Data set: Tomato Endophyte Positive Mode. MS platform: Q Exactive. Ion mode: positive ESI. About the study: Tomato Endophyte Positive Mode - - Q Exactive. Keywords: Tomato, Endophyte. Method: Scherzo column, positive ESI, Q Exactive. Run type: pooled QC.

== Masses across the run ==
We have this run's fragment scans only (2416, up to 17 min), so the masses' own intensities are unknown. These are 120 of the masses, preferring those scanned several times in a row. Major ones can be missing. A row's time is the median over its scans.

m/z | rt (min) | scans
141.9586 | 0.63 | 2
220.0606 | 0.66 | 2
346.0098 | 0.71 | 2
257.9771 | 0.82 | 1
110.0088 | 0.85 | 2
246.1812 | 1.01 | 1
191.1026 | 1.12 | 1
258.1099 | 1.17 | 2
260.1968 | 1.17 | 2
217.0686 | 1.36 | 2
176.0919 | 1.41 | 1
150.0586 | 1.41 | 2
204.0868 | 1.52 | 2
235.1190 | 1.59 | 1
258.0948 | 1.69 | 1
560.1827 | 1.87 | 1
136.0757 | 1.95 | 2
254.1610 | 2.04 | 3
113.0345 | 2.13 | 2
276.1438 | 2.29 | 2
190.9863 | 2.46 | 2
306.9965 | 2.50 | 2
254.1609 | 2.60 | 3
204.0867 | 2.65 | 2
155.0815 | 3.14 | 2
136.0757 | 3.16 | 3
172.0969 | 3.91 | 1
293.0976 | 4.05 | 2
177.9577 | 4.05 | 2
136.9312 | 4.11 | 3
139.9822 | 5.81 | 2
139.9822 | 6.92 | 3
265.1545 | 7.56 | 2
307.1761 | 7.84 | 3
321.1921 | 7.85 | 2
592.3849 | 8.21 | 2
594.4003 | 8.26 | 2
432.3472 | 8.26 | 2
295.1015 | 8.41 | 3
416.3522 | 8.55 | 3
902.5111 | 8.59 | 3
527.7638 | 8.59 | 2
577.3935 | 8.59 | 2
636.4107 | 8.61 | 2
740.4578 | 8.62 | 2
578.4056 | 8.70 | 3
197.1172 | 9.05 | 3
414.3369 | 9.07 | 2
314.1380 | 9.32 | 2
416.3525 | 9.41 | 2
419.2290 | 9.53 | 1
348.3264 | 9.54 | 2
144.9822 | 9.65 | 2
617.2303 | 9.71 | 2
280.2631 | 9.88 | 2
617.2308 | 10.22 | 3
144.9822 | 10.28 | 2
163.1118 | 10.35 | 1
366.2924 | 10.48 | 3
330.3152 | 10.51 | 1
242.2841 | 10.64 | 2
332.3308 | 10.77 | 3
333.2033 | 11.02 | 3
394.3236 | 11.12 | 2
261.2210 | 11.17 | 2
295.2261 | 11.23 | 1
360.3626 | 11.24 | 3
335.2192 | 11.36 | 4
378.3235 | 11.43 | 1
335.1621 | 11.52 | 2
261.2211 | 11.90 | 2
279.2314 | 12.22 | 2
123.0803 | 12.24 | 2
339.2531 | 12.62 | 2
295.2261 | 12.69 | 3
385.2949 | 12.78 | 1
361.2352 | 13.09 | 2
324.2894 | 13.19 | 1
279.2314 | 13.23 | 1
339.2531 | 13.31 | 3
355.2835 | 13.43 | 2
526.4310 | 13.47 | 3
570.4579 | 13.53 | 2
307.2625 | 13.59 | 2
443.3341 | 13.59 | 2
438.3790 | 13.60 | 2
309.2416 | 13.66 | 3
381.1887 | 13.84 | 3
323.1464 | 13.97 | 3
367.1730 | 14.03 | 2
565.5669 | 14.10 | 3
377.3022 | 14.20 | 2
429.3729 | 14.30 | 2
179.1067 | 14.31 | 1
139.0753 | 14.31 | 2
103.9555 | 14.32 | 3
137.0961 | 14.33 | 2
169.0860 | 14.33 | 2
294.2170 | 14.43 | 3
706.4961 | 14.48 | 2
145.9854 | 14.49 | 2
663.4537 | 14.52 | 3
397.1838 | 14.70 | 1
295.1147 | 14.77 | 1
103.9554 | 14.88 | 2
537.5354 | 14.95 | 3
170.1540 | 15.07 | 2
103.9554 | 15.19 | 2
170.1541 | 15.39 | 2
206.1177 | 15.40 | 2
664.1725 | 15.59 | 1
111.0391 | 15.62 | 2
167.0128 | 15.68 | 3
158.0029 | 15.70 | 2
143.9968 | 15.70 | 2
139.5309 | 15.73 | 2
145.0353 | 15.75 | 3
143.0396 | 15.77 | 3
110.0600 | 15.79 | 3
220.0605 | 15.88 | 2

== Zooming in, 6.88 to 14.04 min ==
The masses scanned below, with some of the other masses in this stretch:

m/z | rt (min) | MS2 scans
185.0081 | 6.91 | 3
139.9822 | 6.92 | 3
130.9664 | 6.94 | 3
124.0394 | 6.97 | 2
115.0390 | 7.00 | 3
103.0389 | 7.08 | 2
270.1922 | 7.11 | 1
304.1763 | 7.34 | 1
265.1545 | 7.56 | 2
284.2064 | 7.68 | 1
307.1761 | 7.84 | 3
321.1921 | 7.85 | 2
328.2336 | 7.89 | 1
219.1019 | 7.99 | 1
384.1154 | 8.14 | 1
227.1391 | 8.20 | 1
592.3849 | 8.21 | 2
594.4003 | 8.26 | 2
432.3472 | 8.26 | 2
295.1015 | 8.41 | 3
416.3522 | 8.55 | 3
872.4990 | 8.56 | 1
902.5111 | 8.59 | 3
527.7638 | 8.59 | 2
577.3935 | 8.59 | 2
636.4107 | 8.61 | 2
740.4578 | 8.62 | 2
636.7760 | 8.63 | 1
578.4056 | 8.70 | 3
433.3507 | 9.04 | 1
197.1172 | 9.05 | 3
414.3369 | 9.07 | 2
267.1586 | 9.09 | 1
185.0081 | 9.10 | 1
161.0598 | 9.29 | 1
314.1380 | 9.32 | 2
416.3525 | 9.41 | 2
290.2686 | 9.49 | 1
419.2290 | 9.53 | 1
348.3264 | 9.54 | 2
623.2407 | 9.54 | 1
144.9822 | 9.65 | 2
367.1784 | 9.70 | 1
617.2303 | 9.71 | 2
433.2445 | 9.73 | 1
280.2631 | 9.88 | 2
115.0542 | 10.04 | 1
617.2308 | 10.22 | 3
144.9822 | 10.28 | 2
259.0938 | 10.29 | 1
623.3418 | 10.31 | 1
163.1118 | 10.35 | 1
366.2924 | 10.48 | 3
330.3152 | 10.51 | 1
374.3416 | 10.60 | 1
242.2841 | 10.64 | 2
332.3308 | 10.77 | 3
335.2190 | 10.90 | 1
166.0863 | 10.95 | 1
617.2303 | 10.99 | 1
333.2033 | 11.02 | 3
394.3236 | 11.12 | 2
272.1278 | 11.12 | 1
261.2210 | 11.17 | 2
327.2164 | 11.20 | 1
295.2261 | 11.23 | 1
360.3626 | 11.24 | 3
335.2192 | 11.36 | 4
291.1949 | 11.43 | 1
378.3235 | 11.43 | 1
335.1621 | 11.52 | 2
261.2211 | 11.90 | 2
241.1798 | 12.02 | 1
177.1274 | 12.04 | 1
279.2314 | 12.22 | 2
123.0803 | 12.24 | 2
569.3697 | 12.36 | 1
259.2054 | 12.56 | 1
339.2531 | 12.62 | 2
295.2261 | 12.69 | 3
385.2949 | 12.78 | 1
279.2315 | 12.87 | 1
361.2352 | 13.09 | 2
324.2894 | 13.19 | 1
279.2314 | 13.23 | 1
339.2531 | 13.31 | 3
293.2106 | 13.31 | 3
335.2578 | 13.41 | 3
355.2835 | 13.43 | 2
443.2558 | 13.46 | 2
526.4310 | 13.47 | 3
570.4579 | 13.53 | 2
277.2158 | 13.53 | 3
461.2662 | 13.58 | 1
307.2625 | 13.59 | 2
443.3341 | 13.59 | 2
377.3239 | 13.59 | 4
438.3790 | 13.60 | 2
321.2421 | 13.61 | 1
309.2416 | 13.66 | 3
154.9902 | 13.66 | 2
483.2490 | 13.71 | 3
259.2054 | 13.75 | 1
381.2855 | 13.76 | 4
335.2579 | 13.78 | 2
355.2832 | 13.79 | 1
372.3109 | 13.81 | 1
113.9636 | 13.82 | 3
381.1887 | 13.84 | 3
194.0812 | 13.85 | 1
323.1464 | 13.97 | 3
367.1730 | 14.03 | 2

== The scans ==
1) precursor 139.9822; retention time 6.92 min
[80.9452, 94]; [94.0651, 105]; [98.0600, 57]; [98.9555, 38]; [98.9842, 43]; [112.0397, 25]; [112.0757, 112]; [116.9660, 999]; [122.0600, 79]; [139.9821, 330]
Likely inorganic or metal-containing ion. This scan alone may not settle the call.

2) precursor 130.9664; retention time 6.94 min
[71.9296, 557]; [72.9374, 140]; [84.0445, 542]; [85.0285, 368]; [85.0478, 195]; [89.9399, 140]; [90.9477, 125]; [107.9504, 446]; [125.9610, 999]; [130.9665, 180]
Likely iron adduct ion: FeC2H5NO2+.

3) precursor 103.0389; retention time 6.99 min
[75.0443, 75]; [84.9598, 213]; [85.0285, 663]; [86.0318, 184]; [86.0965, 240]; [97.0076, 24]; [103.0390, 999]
Neutral losses: H2O to 85.0285, CO to 75.0443. Small ions: 85.0285 C4H5O2+, 75.0443 C3H7O2+.

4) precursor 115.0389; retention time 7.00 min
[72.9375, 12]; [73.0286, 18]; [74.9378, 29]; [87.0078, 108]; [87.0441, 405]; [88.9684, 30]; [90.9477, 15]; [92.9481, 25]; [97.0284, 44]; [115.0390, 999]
Neutral losses: H2O to 97.0284, CO to 87.0441, C2H4 to 87.0078. Ion C5H7O3+, likely [M+H]+ of C5H6O3; structure open. This scan alone may not settle the call.
Chance of each structure for C5H6O3 [M+H]+:
- 4-hydroxy-2,3-dihydropyran-6-one, O=C1C=C(O)CCO1: 8%
- 2,3-dihydro-1,4-dioxepin-5-one, O=C1C=COCCO1: 4%
- CC1=C(O)C(=O)CO1: 4%
- other: 84%

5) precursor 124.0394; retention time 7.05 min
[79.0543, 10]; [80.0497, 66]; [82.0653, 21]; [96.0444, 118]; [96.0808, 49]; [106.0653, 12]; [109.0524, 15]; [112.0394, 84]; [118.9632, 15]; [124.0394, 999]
Neutral losses: CO to 96.0444, CO2 to 80.0497. Best ion formula, uncertain: C6H6NO2+. Possibly formed in the source.

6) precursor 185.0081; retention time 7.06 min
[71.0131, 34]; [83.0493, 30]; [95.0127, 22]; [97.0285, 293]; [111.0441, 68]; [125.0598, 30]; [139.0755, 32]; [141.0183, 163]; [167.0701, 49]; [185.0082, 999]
Neutral losses: CO2 to 141.0183. Assigned ions: 141.0183 C6H5O4+, 97.0285 C5H5O2+, 71.0131 C3H3O2+. Likely Chelidonic acid, O=C(O)c1cc(=O)cc(C(=O)O)o1 (C7H4O6, [M+H]+). Likely class: Pyrans.
Chance of each structure for C7H4O6 [M+H]+:
- Chelidonic acid, O=C(O)c1cc(=O)cc(C(=O)O)o1: 73%
- 4-oxopyran-2,3-dicarboxylic acid, O=C(O)c1occc(=O)c1C(=O)O: 11%
- other: 16%

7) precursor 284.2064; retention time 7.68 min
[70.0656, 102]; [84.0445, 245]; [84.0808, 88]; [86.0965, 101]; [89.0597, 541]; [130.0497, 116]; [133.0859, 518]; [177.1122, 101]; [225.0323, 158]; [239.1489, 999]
Fragment formulas: 239.1489 C10H23O6+, 133.0859 C6H13O3+, 89.0597 C4H9O2+. Ion formula C12H30NO6+; adduct and structure open. Likely class: Organooxygen compounds.

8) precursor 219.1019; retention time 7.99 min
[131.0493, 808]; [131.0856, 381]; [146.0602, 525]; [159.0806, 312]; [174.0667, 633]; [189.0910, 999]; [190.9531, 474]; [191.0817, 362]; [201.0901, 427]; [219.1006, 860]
Neutral losses: CH2O to 189.0910, C2H4O2 to 159.0806. Ion C13H15O3+, likely [M+H-H2O]+ of C13H16O4; structure open. This scan alone may not settle the call.
Chance of each structure for C13H16O4 [M+H-H2O]+:
- COc1cc(C2OCC3COCC32)ccc1O: 36%
- COc1cc(C23COCC2COC3)ccc1O: 13%
- other: 51%

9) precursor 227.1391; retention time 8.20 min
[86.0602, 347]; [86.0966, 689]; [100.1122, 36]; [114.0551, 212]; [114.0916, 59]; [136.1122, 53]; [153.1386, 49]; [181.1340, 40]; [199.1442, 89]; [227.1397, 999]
Peaks explained: 114.0551 C5H8NO2+, 86.0966 C5H12N+, 86.0602 C4H8NO+. Ion C11H19N2O3+, likely [M+H]+ of C11H18N2O3; structure open. Likely class: Carboxylic acids and derivatives.
Chance of each structure for C11H18N2O3 [M+H]+:
- CC(C)CC1NC(=O)C2C(O)CCN2C1=O: 26%
- cyclo(L-Leu-L-4-Hyp), CC(C)CC1NC(=O)C2CC(O)CN2C1=O: 15%
- CCC(C)C1NC(=O)C2CC(O)CN2C1=O: 6%
- CCC(C)C1NC(=O)C2C(O)CCN2C1=O: 5%
- CC(C)CC1N=C(O)C2CCC(O)N2C1=O: 5%
- other: 43%

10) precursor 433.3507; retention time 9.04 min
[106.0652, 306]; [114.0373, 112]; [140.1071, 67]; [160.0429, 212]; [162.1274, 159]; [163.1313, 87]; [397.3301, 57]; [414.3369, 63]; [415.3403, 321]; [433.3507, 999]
Neutral losses: H2O to 415.3403, 2 H2O to 397.3301. Best ion formula, uncertain: C27H46NO3+. What was isolated is the M+1 isotope of that ion.

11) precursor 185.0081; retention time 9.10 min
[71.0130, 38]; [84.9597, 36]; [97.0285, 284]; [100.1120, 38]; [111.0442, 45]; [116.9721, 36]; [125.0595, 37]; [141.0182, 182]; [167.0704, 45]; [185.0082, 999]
Neutral losses: CO2 to 141.0182. Assigned product ions: 141.0182 C6H5O4+, 97.0285 C5H5O2+, 71.0130 C3H3O2+. Likely Chelidonic acid, O=C(O)c1cc(=O)cc(C(=O)O)o1 (C7H4O6, [M+H]+).
Chance of each structure for C7H4O6 [M+H]+:
- Chelidonic acid, O=C(O)c1cc(=O)cc(C(=O)O)o1: 71%
- 4-oxopyran-2,3-dicarboxylic acid, O=C(O)c1occc(=O)c1C(=O)O: 11%
- other: 18%

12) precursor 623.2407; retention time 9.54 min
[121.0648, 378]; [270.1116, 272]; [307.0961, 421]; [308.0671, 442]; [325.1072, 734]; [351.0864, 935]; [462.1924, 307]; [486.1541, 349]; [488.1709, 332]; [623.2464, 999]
Ranked ion formulas (unconfirmed): C24H39N4O15+, score 0.19.

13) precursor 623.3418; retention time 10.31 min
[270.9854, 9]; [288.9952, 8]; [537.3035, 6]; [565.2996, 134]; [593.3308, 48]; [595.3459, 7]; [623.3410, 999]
Neutral losses: CH2O to 593.3308. Best ion formula, uncertain: C33H51O11+. This scan alone may not settle the call.

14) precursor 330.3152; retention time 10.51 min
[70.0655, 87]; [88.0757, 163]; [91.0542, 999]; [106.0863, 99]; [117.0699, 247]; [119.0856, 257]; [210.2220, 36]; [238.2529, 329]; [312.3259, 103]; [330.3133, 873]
Ranked ion formulas (unconfirmed): C23H40N+, score 0.69. Assuming C23H40N+: fragment formulas: 238.2529 C16H32N+, 91.0542 C7H7+.

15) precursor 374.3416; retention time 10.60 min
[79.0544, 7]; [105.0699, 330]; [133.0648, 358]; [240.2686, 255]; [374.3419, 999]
Peaks explained: 133.0648 C9H9O+, 105.0699 C8H9+. Ion C25H44NO+, likely [M]+ of C25H44NO; structure open.
Chance of each structure for C25H44NO [M]+:
- CCCCCCCCCCCCCC[N+](C)(C)Cc1ccc(C(C)=O)cc1 (in silico): 20%
- other: 80%

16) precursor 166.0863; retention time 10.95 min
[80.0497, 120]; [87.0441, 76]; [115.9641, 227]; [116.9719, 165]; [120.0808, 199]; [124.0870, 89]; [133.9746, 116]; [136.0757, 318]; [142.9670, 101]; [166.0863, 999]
Neutral losses: CH2O to 136.0757, CH2O2 to 120.0808. Peaks explained: 136.0757 C8H10NO+, 120.0808 C8H10N+, 87.0441 C4H7O2+, 80.0497 C5H6N+. Ion formula C9H12NO2+; adduct and structure open.

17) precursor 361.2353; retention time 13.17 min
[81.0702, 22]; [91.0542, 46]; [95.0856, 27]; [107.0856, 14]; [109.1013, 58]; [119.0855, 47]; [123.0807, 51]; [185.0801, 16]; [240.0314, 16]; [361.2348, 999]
Ion C20H34NaO4+, likely [M+Na]+ of C20H34O4; structure open. Another ion of the same compound would help confirm this.

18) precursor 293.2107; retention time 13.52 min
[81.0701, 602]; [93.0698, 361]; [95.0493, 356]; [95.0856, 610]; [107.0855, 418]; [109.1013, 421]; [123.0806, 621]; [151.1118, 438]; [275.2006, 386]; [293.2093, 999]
Fragment formulas: 151.1118 C10H15O+, 123.0806 C8H11O+, 109.1013 C8H13+, 107.0855 C8H11+, 95.0856 C7H11+, 81.0701 C6H9+. Ion formula C18H29O3+; adduct and structure open.

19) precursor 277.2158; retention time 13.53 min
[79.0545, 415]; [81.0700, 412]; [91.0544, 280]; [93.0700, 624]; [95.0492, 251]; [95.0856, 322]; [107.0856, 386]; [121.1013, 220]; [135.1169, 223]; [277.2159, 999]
Fragment formulas: 107.0856 C8H11+, 93.0700 C7H9+, 81.0700 C6H9+, 79.0545 C6H7+. Ion formula C18H29O2+; adduct and structure open. Possibly formed in the source.

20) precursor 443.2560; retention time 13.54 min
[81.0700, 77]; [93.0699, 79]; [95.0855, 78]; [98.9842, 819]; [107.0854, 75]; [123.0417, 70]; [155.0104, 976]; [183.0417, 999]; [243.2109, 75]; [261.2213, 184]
Ion formula C23H40O6P+; adduct and structure open. Another ion of the same compound would help confirm this.

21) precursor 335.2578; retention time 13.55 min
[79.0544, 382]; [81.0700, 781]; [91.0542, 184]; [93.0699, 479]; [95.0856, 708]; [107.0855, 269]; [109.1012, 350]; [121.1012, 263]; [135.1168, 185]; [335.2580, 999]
Ion formula C21H35O3+; adduct and structure open.

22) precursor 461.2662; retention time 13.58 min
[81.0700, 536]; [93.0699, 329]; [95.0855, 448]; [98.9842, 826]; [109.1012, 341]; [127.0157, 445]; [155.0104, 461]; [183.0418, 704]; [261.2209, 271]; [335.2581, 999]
Fragments: 335.2581 C21H35O3+, 183.0418 C5H12O5P+, 98.9842 H4O4P+. Ion C23H42O7P+, likely [M+H]+ of C23H41O7P; structure open. Likely class: Glycerophospholipids.
Chance of each structure for C23H41O7P [M+H]+:
- CCC=CCC=CCC=CCCCCCCCC(=O)OCC(O)COP(=O)(O)OCC: 43%
- CCC=CCC=CCC=CCCCCCCCC(=O)OC(CO)COP(=O)(O)OCC (in silico): 4%
- other: 53%

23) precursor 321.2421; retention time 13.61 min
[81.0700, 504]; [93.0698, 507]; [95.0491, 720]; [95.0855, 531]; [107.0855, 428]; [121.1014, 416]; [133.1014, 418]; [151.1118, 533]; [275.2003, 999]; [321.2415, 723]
Assigned product ions: 275.2003 C18H27O2+, 151.1118 C10H15O+, 95.0855 C7H11+, 95.0491 C6H7O+, 93.0698 C7H9+, 81.0700 C6H9+. Ion C20H33O3+, likely [M+H]+ of C20H32O3; structure open.

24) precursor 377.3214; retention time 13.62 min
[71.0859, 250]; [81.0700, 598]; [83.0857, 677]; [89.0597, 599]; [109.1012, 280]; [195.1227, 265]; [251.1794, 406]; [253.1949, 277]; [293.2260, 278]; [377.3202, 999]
Fragment formulas: 293.2260 C22H29+, 253.1949 C19H25+, 251.1794 C19H23+, 109.1012 C8H13+, 83.0857 C6H11+, 81.0700 C6H9+. Ion formula C28H41+; adduct and structure open. Likely class: Steroids and steroid derivatives.
Chance of each structure:
- CC(C)C(C)C=CC(C)C1CCC2C3=CC=C4C=CCCC4(C)C3=CCC21C as [M+H]+: 10%
- 1alpha-hydroxyvitamin D2, C=C1C(=CC=C2CCCC3(C)C2CCC3C(C)C=CC(C)C(C)C)CC(O)CC1O as [M+H-2H2O]+: 3%
- other: 87%

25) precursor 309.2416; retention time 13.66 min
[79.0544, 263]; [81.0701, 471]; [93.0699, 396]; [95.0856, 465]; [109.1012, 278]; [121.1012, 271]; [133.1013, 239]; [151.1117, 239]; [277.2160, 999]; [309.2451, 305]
Peaks explained: 277.2160 C18H29O2+, 121.1012 C9H13+, 109.1012 C8H13+, 95.0856 C7H11+, 93.0699 C7H9+, 81.0701 C6H9+. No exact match. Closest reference: FA 18:3;O ([M+H]+ 295.2268), shifted by +14.0157 (+CH2). Ion C19H33O3+, neutral C19H32O3. The link is tentative.

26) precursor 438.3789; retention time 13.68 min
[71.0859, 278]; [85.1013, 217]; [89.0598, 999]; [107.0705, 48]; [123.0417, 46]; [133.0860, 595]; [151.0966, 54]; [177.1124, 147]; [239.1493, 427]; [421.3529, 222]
Neutral losses: NH3 to 421.3529. Fragment formulas: 421.3529 C23H49O6+, 239.1493 C10H23O6+, 71.0859 C5H11+. Ion C23H52NO6+, likely [M+NH4]+ of C23H48O6; structure open. Likely class: Organooxygen compounds.

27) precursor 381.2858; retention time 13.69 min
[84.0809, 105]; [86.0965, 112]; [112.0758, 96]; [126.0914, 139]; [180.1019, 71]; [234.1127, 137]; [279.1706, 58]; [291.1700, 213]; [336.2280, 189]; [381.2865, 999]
Neutral losses: C2H7N to 336.2280. Best ion formula, uncertain: C20H37N4O3+. This scan alone may not settle the call.
Chance of each structure for C20H36N4O3 [M+H]+:
- CCCCN1C(=O)C(CC(=O)NCCCN(C)C)CC(C(=O)N(C)C)=C1C: 25%
- other: 75%

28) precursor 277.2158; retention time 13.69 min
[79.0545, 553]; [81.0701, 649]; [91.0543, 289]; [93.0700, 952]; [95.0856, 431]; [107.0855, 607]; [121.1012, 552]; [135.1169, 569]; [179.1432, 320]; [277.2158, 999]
Ion formula C18H29O2+; adduct and structure open.

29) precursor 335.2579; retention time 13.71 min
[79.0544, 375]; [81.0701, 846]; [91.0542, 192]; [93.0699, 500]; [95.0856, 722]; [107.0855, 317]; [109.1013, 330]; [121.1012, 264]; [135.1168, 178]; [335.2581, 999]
Fragment formulas: 95.0856 C7H11+, 81.0701 C6H9+. Ion formula C21H35O3+; adduct and structure open.

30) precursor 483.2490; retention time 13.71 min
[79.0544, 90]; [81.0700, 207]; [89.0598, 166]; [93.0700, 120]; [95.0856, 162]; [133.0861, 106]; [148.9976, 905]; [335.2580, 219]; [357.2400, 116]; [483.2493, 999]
Fragment formulas: 335.2580 C21H35O3+, 148.9976 C2H7NaO4P+, 95.0856 C7H11+, 93.0700 C7H9+, 89.0598 C4H9O2+, 81.0700 C6H9+. Best ion formula, uncertain: C23H41NaO7P+.
Chance of each structure for C23H41O7P [M+Na]+:
- CCC=CCC=CCC=CCCCCCCCC(=O)OCC(O)COP(=O)(O)OCC: 47%
- other: 53%

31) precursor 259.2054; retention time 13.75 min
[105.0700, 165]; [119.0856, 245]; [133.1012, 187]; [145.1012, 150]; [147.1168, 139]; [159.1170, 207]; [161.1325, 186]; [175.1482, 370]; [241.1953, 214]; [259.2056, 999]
Fragment formulas: 175.1482 C13H19+, 119.0856 C9H11+. Ion formula C18H27O+; adduct and structure open. Likely class: Fatty Acyls.

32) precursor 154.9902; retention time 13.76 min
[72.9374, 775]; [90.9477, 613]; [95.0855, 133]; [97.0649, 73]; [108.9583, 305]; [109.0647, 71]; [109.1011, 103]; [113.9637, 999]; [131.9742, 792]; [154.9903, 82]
Likely inorganic or metal-containing ion.

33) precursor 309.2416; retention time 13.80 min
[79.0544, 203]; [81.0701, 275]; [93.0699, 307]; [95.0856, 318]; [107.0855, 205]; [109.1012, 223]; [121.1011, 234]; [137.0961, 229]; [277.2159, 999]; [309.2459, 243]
Fragment formulas: 277.2159 C18H29O2+, 95.0856 C7H11+, 93.0699 C7H9+, 81.0701 C6H9+. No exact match. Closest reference: FA 18:3;O ([M+H]+ 295.2268), shifted by +14.0157 (+CH2). Likely C19H32O3, observed as [M+H]+. The link is tentative.

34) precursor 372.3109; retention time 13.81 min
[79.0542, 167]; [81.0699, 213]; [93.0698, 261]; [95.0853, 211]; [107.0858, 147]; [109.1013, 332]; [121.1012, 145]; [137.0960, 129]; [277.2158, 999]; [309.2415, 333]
Assigned ions: 309.2415 C19H33O3+, 277.2158 C18H29O2+, 109.1013 C8H13+, 95.0853 C7H11+, 93.0698 C7H9+, 81.0699 C6H9+. Best ion formula, uncertain: C21H42NO4+.

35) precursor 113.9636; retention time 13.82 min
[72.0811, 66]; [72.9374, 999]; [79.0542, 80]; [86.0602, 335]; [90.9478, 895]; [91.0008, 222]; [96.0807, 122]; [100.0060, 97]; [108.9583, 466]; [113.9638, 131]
Likely iron adduct ion: FeC2H4NO+.

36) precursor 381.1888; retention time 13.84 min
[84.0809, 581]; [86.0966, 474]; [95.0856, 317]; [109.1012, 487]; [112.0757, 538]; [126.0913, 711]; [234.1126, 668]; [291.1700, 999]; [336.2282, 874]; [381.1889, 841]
Small ions: 109.1012 C8H13+, 95.0856 C7H11+, 86.0966 C5H12N+, 84.0809 C5H10N+. Possible markers: 86.0966 (leucine or isoleucine immonium), 84.0809 (lysine or pipecolate immonium).

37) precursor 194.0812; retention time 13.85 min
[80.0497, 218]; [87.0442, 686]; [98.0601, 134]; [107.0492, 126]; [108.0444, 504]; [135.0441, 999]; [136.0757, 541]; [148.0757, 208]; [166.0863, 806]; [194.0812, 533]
Peaks explained: 166.0863 C9H12NO2+, 136.0757 C8H10NO+, 135.0441 C8H7O2+, 87.0442 C4H7O2+. Ion formula C10H12NO3+; adduct and structure open.

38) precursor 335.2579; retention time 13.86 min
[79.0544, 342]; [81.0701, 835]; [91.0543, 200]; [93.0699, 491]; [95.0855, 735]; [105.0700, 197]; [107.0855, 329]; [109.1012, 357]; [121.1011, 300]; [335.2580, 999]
Ion formula C21H35O3+; adduct and structure open.

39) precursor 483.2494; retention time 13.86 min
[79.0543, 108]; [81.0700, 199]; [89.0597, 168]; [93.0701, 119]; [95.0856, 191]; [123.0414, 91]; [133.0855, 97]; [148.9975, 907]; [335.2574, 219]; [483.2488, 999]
Assigned product ions: 148.9975 C2H7NaO4P+, 95.0856 C7H11+, 93.0701 C7H9+, 89.0597 C4H9O2+, 81.0700 C6H9+, 79.0543 C6H7+. Best ion formula, uncertain: C23H41NaO7P+.
Chance of each structure for C23H41O7P [M+Na]+:
- CCC=CCC=CCC=CCCCCCCCC(=O)OCC(O)COP(=O)(O)OCC: 47%
- other: 53%

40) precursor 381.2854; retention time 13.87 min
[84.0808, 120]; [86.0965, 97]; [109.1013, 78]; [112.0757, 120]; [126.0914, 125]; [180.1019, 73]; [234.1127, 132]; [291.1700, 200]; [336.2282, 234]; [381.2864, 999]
Neutral losses: C2H7N to 336.2282. Best ion formula, uncertain: C20H37N4O3+. This scan alone may not settle the call.
Chance of each structure for C20H36N4O3 [M+H]+:
- CCCCN1C(=O)C(CC(=O)NCCCN(C)C)CC(C(=O)N(C)C)=C1C: 25%
- other: 75%

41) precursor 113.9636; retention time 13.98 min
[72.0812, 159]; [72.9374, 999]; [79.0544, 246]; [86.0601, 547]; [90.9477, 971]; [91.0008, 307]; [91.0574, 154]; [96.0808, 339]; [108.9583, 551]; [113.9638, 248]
Likely iron adduct ion: FeC2H4NO+.

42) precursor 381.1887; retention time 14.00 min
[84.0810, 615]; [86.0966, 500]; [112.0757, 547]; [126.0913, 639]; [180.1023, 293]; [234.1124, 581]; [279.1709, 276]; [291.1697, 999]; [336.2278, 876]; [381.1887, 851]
Small ions: 86.0966 C5H12N+, 84.0810 C5H10N+. Possible markers: 86.0966 (leucine or isoleucine immonium), 84.0810 (lysine or pipecolate immonium).

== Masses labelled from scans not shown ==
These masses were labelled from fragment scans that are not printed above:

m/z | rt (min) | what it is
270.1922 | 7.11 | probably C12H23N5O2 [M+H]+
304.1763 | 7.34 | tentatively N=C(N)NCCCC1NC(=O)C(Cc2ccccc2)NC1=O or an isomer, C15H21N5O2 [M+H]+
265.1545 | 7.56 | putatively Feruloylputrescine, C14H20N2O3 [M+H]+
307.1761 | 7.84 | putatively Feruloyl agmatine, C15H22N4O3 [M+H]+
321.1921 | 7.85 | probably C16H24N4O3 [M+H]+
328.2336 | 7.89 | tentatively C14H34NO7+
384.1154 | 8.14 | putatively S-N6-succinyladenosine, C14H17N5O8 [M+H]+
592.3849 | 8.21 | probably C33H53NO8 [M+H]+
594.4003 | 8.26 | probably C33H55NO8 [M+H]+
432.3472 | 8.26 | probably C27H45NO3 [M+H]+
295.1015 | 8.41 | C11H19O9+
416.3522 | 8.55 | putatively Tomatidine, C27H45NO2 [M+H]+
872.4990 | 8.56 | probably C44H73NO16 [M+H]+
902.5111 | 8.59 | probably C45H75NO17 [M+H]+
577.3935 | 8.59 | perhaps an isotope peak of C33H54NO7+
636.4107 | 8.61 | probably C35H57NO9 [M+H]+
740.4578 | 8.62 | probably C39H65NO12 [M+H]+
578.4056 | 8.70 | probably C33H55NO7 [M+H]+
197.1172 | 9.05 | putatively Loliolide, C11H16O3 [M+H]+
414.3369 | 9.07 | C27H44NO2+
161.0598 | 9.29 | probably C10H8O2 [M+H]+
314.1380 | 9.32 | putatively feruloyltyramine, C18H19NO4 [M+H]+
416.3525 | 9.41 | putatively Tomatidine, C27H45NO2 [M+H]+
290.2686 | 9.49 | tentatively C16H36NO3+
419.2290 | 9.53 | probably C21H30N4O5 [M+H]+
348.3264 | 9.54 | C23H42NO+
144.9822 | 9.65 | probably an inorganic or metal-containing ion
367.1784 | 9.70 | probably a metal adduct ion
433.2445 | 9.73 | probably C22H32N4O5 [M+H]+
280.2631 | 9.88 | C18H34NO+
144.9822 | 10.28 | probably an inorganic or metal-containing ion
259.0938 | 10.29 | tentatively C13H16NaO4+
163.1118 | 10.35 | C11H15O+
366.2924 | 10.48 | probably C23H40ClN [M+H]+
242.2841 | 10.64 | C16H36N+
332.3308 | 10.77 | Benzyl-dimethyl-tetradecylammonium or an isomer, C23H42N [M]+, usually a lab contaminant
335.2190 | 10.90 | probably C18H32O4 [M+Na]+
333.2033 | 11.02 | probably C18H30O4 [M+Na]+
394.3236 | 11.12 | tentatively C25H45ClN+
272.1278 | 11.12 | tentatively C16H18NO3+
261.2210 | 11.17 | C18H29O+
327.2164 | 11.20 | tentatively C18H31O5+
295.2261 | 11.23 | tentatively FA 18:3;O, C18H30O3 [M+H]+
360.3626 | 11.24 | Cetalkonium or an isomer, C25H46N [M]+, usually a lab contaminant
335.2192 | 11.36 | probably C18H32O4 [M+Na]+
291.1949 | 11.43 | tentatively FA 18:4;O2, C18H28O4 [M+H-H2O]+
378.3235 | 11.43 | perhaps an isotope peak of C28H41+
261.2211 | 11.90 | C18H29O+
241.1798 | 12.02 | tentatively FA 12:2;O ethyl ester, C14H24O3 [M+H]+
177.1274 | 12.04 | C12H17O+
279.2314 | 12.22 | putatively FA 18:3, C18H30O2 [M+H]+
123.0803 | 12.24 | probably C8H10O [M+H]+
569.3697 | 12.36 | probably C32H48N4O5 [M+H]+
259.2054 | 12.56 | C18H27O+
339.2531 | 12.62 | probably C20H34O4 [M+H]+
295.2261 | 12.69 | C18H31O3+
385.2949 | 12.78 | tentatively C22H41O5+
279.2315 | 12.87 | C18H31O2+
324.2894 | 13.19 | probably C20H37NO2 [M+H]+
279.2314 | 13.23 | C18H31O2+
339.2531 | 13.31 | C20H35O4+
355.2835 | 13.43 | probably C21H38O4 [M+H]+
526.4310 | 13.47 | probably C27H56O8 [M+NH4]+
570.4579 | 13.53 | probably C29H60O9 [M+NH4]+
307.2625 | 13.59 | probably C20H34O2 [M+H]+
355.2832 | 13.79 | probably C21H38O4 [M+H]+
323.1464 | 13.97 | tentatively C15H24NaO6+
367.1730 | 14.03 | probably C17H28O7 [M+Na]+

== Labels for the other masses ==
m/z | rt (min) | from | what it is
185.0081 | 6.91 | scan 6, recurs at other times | likely Chelidonic acid, C7H4O6 [M+H]+ (perhaps background, or a peak's tail)
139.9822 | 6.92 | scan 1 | probably an inorganic or metal-containing ion
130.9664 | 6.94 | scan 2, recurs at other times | probably an iron adduct ion (perhaps background, or a peak's tail)
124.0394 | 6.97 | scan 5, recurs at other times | tentatively C6H6NO2+ (perhaps background, or a peak's tail)
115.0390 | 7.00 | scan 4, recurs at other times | probably C5H6O3 [M+H]+ (perhaps background, or a peak's tail)
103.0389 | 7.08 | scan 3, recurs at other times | unassigned (perhaps background, or a peak's tail)
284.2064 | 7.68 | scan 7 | C12H30NO6+
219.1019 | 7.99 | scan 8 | probably C13H16O4 [M+H-H2O]+
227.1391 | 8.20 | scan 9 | probably C11H18N2O3 [M+H]+
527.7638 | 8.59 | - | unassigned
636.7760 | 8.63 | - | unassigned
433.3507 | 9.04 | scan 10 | perhaps an isotope peak of C27H46NO3+
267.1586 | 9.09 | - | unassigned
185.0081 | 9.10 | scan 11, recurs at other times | likely Chelidonic acid, C7H4O6 [M+H]+ (perhaps background, or a peak's tail)
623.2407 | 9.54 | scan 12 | unassigned
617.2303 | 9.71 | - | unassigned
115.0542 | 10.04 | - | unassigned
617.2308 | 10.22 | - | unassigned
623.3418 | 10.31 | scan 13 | tentatively C33H51O11+
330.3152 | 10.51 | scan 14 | unassigned
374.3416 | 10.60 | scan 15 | probably C25H44NO [M]+
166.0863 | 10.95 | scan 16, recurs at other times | probably C9H12NO2+ (perhaps background, or a peak's tail)
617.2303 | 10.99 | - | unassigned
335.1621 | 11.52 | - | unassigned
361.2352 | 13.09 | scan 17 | probably C20H34O4 [M+Na]+
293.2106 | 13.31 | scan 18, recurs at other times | C18H29O3+ (perhaps background, or a peak's tail)
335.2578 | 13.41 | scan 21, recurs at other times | C21H35O3+ (perhaps background, or a peak's tail)
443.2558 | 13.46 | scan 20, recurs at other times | probably C23H40O6P+ (perhaps background, or a peak's tail)
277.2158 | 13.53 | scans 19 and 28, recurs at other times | C18H29O2+ (perhaps background, or a peak's tail)
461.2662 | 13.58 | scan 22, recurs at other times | probably C23H41O7P [M+H]+ (perhaps background, or a peak's tail)
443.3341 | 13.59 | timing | probably [M+Na]+ of the molecule that gives 438.3790 (C23H48O6)
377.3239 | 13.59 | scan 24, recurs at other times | C28H41+ (perhaps background, or a peak's tail)
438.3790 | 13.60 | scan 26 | probably C23H48O6 [M+NH4]+
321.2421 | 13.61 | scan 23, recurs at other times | probably C20H32O3 [M+H]+ (perhaps background, or a peak's tail)
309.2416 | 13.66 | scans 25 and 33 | probably C19H32O3 [M+H]+
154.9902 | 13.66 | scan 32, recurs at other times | probably an inorganic or metal-containing ion (perhaps background, or a peak's tail)
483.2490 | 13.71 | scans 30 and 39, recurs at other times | tentatively C23H41NaO7P+ (perhaps background, or a peak's tail)
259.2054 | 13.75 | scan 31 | C18H27O+
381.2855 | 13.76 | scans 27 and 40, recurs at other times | tentatively C20H37N4O3+ (perhaps background, or a peak's tail)
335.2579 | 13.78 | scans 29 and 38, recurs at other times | C21H35O3+ (perhaps background, or a peak's tail)
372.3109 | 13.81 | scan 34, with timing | probably [M+NH4]+ of the molecule that gives 355.2832 (C21H38O4)
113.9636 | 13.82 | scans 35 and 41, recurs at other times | probably an iron adduct ion (perhaps background, or a peak's tail)
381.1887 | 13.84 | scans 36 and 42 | unassigned
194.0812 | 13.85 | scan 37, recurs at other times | C10H12NO3+ (perhaps background, or a peak's tail)

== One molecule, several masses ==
- At 13.60 min, 2 masses probably come from one molecule, C23H48O6: 438.3790 [M+NH4]+ and 443.3341 [M+Na]+.
- At 13.79 min, 2 masses probably come from one molecule, C21H38O4: 355.2832 [M+H]+ and 372.3109 [M+NH4]+.